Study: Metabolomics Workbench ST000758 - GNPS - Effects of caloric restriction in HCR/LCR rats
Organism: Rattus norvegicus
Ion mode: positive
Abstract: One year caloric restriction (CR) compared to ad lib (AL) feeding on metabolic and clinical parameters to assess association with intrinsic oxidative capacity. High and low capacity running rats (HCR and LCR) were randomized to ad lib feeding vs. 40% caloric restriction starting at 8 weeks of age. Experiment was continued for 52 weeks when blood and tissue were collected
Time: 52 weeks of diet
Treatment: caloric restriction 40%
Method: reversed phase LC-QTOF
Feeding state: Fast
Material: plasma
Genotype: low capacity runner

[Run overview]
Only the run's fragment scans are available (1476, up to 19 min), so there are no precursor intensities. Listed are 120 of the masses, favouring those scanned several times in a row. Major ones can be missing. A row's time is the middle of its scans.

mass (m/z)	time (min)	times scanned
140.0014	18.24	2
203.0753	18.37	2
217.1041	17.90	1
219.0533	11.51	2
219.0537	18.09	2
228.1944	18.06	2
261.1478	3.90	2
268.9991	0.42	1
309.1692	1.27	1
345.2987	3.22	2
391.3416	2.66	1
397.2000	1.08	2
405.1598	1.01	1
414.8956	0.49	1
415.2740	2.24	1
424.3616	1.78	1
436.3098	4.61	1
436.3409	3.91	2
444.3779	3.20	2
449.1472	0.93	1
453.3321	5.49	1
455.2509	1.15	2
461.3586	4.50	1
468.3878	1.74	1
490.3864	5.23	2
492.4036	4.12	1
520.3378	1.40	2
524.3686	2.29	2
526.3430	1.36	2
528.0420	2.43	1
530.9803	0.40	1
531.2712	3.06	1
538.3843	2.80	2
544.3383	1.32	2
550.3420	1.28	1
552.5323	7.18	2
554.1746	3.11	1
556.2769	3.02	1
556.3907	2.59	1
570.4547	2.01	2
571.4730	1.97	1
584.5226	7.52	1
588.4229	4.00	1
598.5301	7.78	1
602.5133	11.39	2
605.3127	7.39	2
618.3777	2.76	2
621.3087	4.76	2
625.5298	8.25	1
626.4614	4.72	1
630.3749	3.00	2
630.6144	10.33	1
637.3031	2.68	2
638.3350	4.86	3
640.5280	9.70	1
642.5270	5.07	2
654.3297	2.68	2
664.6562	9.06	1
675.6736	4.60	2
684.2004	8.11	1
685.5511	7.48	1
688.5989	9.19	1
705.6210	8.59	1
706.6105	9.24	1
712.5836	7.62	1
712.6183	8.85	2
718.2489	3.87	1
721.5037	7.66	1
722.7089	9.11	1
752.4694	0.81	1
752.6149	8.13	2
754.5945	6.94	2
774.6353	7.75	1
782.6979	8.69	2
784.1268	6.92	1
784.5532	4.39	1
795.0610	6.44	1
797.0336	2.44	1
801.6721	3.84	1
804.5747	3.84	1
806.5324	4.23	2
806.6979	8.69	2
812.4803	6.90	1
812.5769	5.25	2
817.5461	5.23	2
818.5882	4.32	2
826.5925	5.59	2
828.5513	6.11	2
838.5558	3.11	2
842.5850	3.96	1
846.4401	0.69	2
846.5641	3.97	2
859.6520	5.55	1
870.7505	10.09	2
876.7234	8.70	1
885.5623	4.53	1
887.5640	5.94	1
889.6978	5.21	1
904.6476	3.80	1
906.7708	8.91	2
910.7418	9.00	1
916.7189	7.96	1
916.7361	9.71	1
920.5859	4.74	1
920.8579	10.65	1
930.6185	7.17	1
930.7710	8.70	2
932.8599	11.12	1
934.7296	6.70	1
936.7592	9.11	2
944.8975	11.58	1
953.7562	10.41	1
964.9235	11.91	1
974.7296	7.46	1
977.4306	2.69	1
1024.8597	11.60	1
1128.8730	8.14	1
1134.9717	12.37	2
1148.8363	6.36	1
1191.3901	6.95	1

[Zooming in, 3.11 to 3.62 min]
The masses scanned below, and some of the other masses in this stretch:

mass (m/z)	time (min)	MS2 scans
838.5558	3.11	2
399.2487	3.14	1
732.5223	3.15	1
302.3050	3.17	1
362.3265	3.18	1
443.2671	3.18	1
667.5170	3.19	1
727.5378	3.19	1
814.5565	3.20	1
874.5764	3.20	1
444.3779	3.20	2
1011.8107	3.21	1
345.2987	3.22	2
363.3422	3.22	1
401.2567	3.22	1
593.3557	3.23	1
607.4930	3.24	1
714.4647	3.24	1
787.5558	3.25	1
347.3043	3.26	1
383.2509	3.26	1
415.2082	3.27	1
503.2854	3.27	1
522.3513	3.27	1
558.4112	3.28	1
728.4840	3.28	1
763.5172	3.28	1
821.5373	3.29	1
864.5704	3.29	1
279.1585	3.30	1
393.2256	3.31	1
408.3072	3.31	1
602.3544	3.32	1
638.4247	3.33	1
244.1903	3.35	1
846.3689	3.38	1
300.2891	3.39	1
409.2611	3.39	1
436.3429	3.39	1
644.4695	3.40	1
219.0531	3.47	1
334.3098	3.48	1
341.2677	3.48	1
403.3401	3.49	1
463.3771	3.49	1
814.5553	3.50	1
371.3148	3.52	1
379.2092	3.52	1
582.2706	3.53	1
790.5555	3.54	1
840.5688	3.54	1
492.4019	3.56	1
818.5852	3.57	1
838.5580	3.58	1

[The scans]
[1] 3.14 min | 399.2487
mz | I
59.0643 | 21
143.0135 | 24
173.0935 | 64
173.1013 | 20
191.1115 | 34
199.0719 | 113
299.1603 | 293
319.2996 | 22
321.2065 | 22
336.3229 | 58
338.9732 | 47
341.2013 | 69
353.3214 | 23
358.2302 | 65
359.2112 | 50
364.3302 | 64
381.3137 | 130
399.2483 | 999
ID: [M+H]+ of C18H39O7P; a weak lead is Tri(butoxyethyl)phosphate, CCCCOCCOP(=O)(OCCOCCCC)OCCOCCCC or something close to it.

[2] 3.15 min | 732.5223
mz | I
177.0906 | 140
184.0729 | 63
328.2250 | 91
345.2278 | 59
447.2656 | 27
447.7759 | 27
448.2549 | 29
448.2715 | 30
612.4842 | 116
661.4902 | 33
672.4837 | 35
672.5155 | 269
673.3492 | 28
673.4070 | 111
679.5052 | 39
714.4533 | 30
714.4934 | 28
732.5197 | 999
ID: Ranked ion formulas (unconfirmed): C39H74NO11+ 0.19. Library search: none.

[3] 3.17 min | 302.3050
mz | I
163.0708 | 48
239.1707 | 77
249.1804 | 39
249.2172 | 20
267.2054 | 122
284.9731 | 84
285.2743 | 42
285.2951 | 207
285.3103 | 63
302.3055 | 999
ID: Tentative composition C18H40NO2+.

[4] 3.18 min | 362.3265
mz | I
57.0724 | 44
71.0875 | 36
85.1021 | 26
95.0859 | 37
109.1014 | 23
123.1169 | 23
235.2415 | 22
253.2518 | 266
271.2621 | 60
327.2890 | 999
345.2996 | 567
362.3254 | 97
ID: Probably MG 17:0, C20H40O4, as [M+NH4]+. Confidence 0.83.
Peak assignments:
- 362.3254 = C20H44NO4+ (precursor)
- 345.2996 = C20H41O4+ loss of NH3
- 327.2890 = C20H39O3+ loss of H2O + NH3
- 271.2621 = C17H35O2+ loss of C3H9NO2
- 253.2518 = C17H33O+

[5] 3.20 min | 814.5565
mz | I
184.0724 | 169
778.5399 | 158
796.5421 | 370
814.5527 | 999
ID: Tentative composition C44H81NO10P+.

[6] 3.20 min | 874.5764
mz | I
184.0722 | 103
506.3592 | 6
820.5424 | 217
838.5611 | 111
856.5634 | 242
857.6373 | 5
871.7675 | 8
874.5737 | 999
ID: Tentative composition C46H85NO12P+. Confidence 0.65.
Peak assignments:
- 874.5737 = C46H85NO12P+ (precursor)
- 856.5634 = C46H83NO11P+ loss of H2O
- 838.5611 = C46H81NO10P+ loss of 2 H2O
- 820.5424 = C46H79NO9P+ loss of 3 H2O
- 184.0722 = C5H15NO4P+
Candidates for C46H84NO12P [M+H]+, with the chance of each:
- 22% CCC=CCC(O)C=CC1OC(O)CC(O)C1CC=CCCCC(=O)OC(COC(=O)CCCCCCCCCCCCCCCCC)COP(=O)([O-])OCC[N+](C)(C)C
- 10% CCCCCCCCCCCCCCCCCC(=O)OCC(COP(=O)([O-])OCC[N+](C)(C)C)OC(=O)CCCC=CCC1C2CC(OO2)C1C=CC(CCCCC)OO
- 7% CCCCCCC=CCCCCCCCCCC(=O)OC(COC(=O)CCCCC(=O)CC1C(O)CC(O)C1C=CC(O)CCCCC)COP(=O)([O-])OCC[N+](C)(C)C
- 3% CCCCCCC=CCCCCCCCCCC(=O)OC(COC(=O)CCCC=CCC1C(O)CC(O)OC1C=CC(O)CCCCC)COP(=O)([O-])OCC[N+](C)(C)C
- 58% something else

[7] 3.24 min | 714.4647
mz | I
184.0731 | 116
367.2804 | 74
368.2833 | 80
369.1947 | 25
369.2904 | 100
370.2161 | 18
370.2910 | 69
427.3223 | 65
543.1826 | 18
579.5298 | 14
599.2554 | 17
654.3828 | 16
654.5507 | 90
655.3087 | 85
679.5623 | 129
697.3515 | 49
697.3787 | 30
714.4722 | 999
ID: Tentative composition C38H69NO9P+. A better scan would help confirm this.

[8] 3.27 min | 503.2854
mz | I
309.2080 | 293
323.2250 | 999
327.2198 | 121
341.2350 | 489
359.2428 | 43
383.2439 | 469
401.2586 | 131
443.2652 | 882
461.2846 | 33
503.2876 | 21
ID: Losses from the precursor: C2H4O2 to 443.2652, C6H10O5 to 341.2350, C6H12O6 to 323.2250. Formula: undetermined. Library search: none.

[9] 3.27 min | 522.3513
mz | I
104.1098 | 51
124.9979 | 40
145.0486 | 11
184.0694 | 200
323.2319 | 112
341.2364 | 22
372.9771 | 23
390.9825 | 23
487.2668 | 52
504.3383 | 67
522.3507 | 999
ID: Ion formula C26H53NO7P+; adduct and structure open.

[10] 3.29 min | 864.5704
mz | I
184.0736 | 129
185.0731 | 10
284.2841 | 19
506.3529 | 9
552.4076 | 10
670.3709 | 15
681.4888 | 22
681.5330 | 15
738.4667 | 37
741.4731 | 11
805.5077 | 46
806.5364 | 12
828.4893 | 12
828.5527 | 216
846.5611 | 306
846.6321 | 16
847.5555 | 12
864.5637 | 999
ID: Losses from the precursor: H2O to 846.5611, 2 H2O to 828.5527. Formula: undetermined. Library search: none.

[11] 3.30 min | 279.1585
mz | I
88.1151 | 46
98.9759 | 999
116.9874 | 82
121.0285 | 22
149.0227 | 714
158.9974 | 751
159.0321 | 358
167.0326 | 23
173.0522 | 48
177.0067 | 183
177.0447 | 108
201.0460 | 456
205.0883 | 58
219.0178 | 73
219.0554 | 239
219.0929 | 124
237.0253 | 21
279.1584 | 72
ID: Reads as calcium adduct ion (CaC10H27N2O4+). Confidence 0.73.

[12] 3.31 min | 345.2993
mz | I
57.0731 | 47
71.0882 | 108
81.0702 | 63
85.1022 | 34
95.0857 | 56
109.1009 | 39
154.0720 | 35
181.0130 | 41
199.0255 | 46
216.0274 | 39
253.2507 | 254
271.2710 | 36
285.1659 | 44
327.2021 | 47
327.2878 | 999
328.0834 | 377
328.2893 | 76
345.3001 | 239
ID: Elutes with scan 4, and the two masses fit one molecule, C20H40O4, as [M+NH4]+ there and [M+H]+ here. A weak lead: MG 17:0, C20H40O4, [M+H]+. A better scan would help confirm this. Confidence 0.52.
Peak assignments:
- 345.3001 = C20H41O4+ (precursor)
- 327.2878 = C20H39O3+ loss of H2O
- 253.2507 = C17H33O+ loss of C3H8O3
- 95.0857 = C7H11+
- 81.0702 = C6H9+

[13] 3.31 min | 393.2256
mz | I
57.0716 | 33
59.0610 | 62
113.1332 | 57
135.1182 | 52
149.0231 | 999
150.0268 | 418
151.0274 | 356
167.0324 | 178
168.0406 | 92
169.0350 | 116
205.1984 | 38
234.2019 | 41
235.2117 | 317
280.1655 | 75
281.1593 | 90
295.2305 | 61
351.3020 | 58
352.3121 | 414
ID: Tentative composition C22H33O6+.

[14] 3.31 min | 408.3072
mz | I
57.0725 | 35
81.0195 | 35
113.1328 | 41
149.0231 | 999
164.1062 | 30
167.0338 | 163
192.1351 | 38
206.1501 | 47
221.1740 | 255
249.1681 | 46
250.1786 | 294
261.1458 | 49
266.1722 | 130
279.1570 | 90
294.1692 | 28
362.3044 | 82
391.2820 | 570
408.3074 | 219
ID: Ion formula C24H42NO4+; adduct and structure open. Confidence 0.99. Class: Benzene and substituted derivatives.
Peak assignments:
- 408.3074 = C24H42NO4+ (precursor)
- 391.2820 = C24H39O4+ loss of NH3
- 362.3044 = C23H40NO2+ loss of CH2O2
- 279.1570 = C16H23O4+
- 250.1786 = C15H24NO2+
- 221.1740 = C11H25O4+
- 167.0338 = C8H7O4+
- 149.0231 = C8H5O3+
- 113.1328 = C8H17+

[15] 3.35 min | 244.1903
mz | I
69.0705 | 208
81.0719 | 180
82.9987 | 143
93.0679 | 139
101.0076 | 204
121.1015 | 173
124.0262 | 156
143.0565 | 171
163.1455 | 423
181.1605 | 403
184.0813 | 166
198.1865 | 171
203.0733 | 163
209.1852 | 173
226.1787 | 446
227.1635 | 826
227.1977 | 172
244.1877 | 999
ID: Losses from the precursor: NH3 to 227.1635, CH2O2 to 198.1865. By mass alone: 69.0705 C5H9+. Formula: undetermined. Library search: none.

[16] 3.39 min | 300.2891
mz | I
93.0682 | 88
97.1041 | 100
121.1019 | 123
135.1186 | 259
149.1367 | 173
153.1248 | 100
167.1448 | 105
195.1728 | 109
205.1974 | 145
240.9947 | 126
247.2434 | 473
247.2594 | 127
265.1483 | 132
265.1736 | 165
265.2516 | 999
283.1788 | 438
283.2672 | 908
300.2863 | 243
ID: Ion formula C18H38NO2+; adduct and structure open. A better scan would help confirm this.

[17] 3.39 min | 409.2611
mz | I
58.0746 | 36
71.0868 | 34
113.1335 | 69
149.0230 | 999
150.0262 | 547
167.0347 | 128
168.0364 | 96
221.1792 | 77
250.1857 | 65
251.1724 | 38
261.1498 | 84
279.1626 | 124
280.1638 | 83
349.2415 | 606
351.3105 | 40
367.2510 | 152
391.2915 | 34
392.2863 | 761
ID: Losses from the precursor: C2H2O to 367.2510, C2H4O2 to 349.2415. By mass alone: 113.1335 C8H17+. Formula: undetermined. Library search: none.

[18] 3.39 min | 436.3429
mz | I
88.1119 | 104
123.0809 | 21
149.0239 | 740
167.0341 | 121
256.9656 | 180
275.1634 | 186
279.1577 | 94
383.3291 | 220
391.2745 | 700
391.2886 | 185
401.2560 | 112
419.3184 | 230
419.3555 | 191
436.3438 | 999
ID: Ion C26H46NO4+, likely [M+NH4]+ of C26H42O4; structure open.

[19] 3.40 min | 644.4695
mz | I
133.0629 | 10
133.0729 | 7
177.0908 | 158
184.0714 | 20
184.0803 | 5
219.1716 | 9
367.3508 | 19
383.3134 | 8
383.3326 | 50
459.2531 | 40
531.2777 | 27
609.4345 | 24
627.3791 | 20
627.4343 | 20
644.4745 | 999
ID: Tentative composition C35H66NO9+.

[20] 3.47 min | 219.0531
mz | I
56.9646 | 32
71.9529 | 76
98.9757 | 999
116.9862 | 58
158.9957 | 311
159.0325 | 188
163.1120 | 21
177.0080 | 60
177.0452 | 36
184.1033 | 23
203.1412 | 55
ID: Likely metal adduct ion. Confidence 0.60.

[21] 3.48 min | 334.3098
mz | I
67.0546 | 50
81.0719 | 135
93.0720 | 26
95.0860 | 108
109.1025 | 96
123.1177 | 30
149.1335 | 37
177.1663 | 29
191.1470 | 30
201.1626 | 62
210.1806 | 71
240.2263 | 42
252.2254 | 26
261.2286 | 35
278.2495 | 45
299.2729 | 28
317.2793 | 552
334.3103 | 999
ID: Ion formula C22H40NO+; adduct and structure open. A better scan would help confirm this.

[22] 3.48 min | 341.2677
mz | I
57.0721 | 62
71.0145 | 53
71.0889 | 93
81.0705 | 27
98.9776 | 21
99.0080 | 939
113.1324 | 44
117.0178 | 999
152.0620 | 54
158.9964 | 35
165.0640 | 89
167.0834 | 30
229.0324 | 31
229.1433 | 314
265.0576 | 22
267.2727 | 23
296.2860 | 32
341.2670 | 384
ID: Likely Bis(2-ethylhexyl), CCCCC(CC)COC(=O)C=CC(=O)OCC(CC)CCCC (C20H36O4, [M+H]+). Confidence 0.79.
Peak assignments:
- 341.2670 = C20H37O4+ (precursor)
- 229.1433 = C12H21O4+
- 117.0178 = C4H5O4+
- 113.1324 = C8H17+
- 99.0080 = C4H3O3+
Candidates for C20H36O4 [M+H]+, with the chance of each:
- 79% Bis(2-ethylhexyl), CCCCC(CC)COC(=O)C=CC(=O)OCC(CC)CCCC
- 21% something else

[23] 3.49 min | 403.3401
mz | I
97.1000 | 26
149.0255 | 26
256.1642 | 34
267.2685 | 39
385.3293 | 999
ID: [M+H]+ of C23H46O5; a weak lead is [3-hydroxy-2,2-bis(hydroxymethyl)propyl] octadecanoate, CCCCCCCCCCCCCCCCCC(=O)OCC(CO)(CO)CO or something close to it. Confidence 0.51.
Peak assignments:
- 385.3293 = C23H45O4+ loss of H2O
Candidates for C23H46O5 [M+H]+, with the chance of each:
- 22% [3-hydroxy-2,2-bis(hydroxymethyl)propyl] octadecanoate, CCCCCCCCCCCCCCCCCC(=O)OCC(CO)(CO)CO
- 6% CC(CCC(C(=O)OCC(CO)(CO)CO)C(C)CC(C)(C)C)CC(C)(C)C
- 72% something else

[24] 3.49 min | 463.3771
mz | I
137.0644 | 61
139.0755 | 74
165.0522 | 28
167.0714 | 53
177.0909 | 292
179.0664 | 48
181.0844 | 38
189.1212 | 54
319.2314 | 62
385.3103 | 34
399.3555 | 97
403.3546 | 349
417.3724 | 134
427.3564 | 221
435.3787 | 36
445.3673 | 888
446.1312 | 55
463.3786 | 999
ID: Ion C29H51O4+, likely [M+H]+ of C29H50O4; structure open. Confidence 0.86.
Peak assignments:
- 463.3786 = C29H51O4+ (precursor)
- 445.3673 = C29H49O3+ loss of H2O
- 427.3564 = C29H47O2+ loss of 2 H2O
- 417.3724 = C28H49O2+ loss of CH2O2
- 403.3546 = C27H47O2+ loss of C2H4O2
- 177.0909 = C11H13O2+
- 167.0714 = C9H11O3+
- 139.0755 = C8H11O2+
Candidates for C29H50O4 [M+H]+, with the chance of each:
- 12% CC1=C(C)C(=O)C2(CCC(C)(O)CCCC(C)CCCC(C)CCCC(C)C)OC2(C)C1=O
- 11% Alpha-Tocospiro A, CC(=O)C1(O)C(C)=C(C)C(=O)C12CCC(C)(CCCC(C)CCCC(C)CCCC(C)C)O2
- 11% CC1=C(CCC(C)(O)CCCC(C)CCCC(C)CCCC(C)C)C(=O)C2(C)OC2(C)C1=O
- 5% CC(=O)C12OC(C)(CCCC(C)CCCC(C)CCCC(C)C)CCC1(O)C(=O)C(C)=C2C
- 3% CC1=C2CCC(C)(CCCC(C)CCCC(C)CCCC(C)C)OC23OC3(C)C(C)(O)C1=O
- 58% something else

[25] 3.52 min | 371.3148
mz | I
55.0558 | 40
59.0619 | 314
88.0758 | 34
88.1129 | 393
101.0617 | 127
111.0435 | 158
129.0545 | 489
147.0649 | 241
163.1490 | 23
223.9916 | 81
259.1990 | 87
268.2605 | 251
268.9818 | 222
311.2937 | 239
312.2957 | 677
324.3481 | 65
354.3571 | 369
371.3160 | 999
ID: Ion formula C22H43O4+; adduct and structure open. A better scan would help confirm this.

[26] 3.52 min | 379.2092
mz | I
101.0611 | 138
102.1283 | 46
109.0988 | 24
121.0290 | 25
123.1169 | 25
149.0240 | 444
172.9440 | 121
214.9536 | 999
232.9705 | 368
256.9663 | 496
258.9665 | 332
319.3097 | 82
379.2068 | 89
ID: Tentative composition C21H31O6+. Another ion of the same compound would help confirm this. Much of the strong signal is not assigned to this ion.

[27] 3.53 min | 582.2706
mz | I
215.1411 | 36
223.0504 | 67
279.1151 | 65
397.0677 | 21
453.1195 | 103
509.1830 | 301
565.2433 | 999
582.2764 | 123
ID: Tentative composition C29H46NO7P2+. Confidence 0.59.
Peak assignments:
- 582.2764 = C29H46NO7P2+ (precursor)
- 565.2433 = C29H43O7P2+ loss of NH3
- 509.1830 = C25H35O7P2+ loss of C4H11N
- 453.1195 = C21H27O7P2+

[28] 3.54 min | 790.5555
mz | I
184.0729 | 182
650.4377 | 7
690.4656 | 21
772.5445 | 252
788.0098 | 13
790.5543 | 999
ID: Tentative composition C42H81NO10P+. Confidence 0.90.
Peak assignments:
- 790.5543 = C42H81NO10P+ (precursor)
- 772.5445 = C42H79NO9P+ loss of H2O
- 690.4656 = C36H69NO9P+
- 184.0729 = C5H15NO4P+

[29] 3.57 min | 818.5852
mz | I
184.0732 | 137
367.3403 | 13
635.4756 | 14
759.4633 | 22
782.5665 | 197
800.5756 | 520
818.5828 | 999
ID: Losses from the precursor: H2O to 800.5756, 2 H2O to 782.5665. Formula: undetermined. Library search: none.

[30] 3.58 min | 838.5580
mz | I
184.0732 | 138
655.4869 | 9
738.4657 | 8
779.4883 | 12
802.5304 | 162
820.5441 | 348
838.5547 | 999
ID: A weak lead: PC 38:6;O2, C46H80NO10P, [M+H]+. Confidence 0.51.
Peak assignments:
- 838.5547 = C46H81NO10P+ (precursor)
- 820.5441 = C46H79NO9P+ loss of H2O
- 184.0732 = C5H15NO4P+

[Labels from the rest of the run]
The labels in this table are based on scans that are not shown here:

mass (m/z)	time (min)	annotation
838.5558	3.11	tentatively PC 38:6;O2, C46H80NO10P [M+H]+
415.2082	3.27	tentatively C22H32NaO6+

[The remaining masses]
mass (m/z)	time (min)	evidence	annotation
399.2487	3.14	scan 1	tentatively Tri(butoxyethyl)phosphate or an isomer, C18H39O7P [M+H]+, usually a lab contaminant
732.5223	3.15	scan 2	unknown
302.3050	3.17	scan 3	tentatively C18H40NO2+
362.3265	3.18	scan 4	likely MG 17:0, C20H40O4 [M+NH4]+
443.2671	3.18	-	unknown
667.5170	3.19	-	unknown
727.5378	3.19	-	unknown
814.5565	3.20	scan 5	tentatively C44H81NO10P+
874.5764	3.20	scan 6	tentatively C46H85NO12P+
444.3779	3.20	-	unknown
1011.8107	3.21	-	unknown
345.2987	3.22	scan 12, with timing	probably [M+H]+ of the molecule that gives 362.3265 (likely MG 17:0)
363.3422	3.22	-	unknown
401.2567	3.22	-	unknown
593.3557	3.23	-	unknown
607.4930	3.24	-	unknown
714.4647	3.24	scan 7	tentatively C38H69NO9P+
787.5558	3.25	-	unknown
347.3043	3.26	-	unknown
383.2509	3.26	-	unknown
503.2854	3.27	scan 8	unknown
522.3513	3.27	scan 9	probably C26H53NO7P+
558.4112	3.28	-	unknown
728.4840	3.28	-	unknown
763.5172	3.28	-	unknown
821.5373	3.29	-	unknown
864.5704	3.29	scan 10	unknown
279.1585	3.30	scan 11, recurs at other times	probably a calcium adduct ion (perhaps background, or a peak's tail)
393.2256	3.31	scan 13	tentatively C22H33O6+
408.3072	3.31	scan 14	C24H42NO4+
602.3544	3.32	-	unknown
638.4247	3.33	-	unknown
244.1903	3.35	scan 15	unknown
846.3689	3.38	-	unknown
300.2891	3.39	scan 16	probably C18H38NO2+
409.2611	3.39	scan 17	unknown
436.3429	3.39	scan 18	probably C26H42O4 [M+NH4]+
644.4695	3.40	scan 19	tentatively C35H66NO9+
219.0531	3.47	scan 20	probably a metal adduct ion
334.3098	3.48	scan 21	probably C22H40NO+
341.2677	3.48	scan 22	likely Bis(2-ethylhexyl), C20H36O4 [M+H]+, usually a lab contaminant
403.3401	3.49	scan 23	tentatively [3-hydroxy-2,2-bis(hydroxymethyl)propyl] octadecanoate or an isomer, C23H46O5 [M+H]+, usually a lab contaminant
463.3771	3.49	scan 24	probably C29H50O4 [M+H]+
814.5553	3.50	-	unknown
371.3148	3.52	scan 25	probably C22H43O4+
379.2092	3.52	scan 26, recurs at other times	tentatively C21H31O6+ (the spectrum may be mixed) (perhaps background, or a peak's tail)
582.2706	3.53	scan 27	tentatively C29H46NO7P2+
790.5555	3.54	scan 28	tentatively C42H81NO10P+
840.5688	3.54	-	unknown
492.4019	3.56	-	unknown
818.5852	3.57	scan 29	unknown
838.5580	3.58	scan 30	tentatively PC 38:6;O2, C46H80NO10P [M+H]+

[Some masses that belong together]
- At 3.18 min, 2 masses probably come from one molecule, likely MG 17:0 (C20H40O4): 362.3265 [M+NH4]+ and 345.2987 [M+H]+.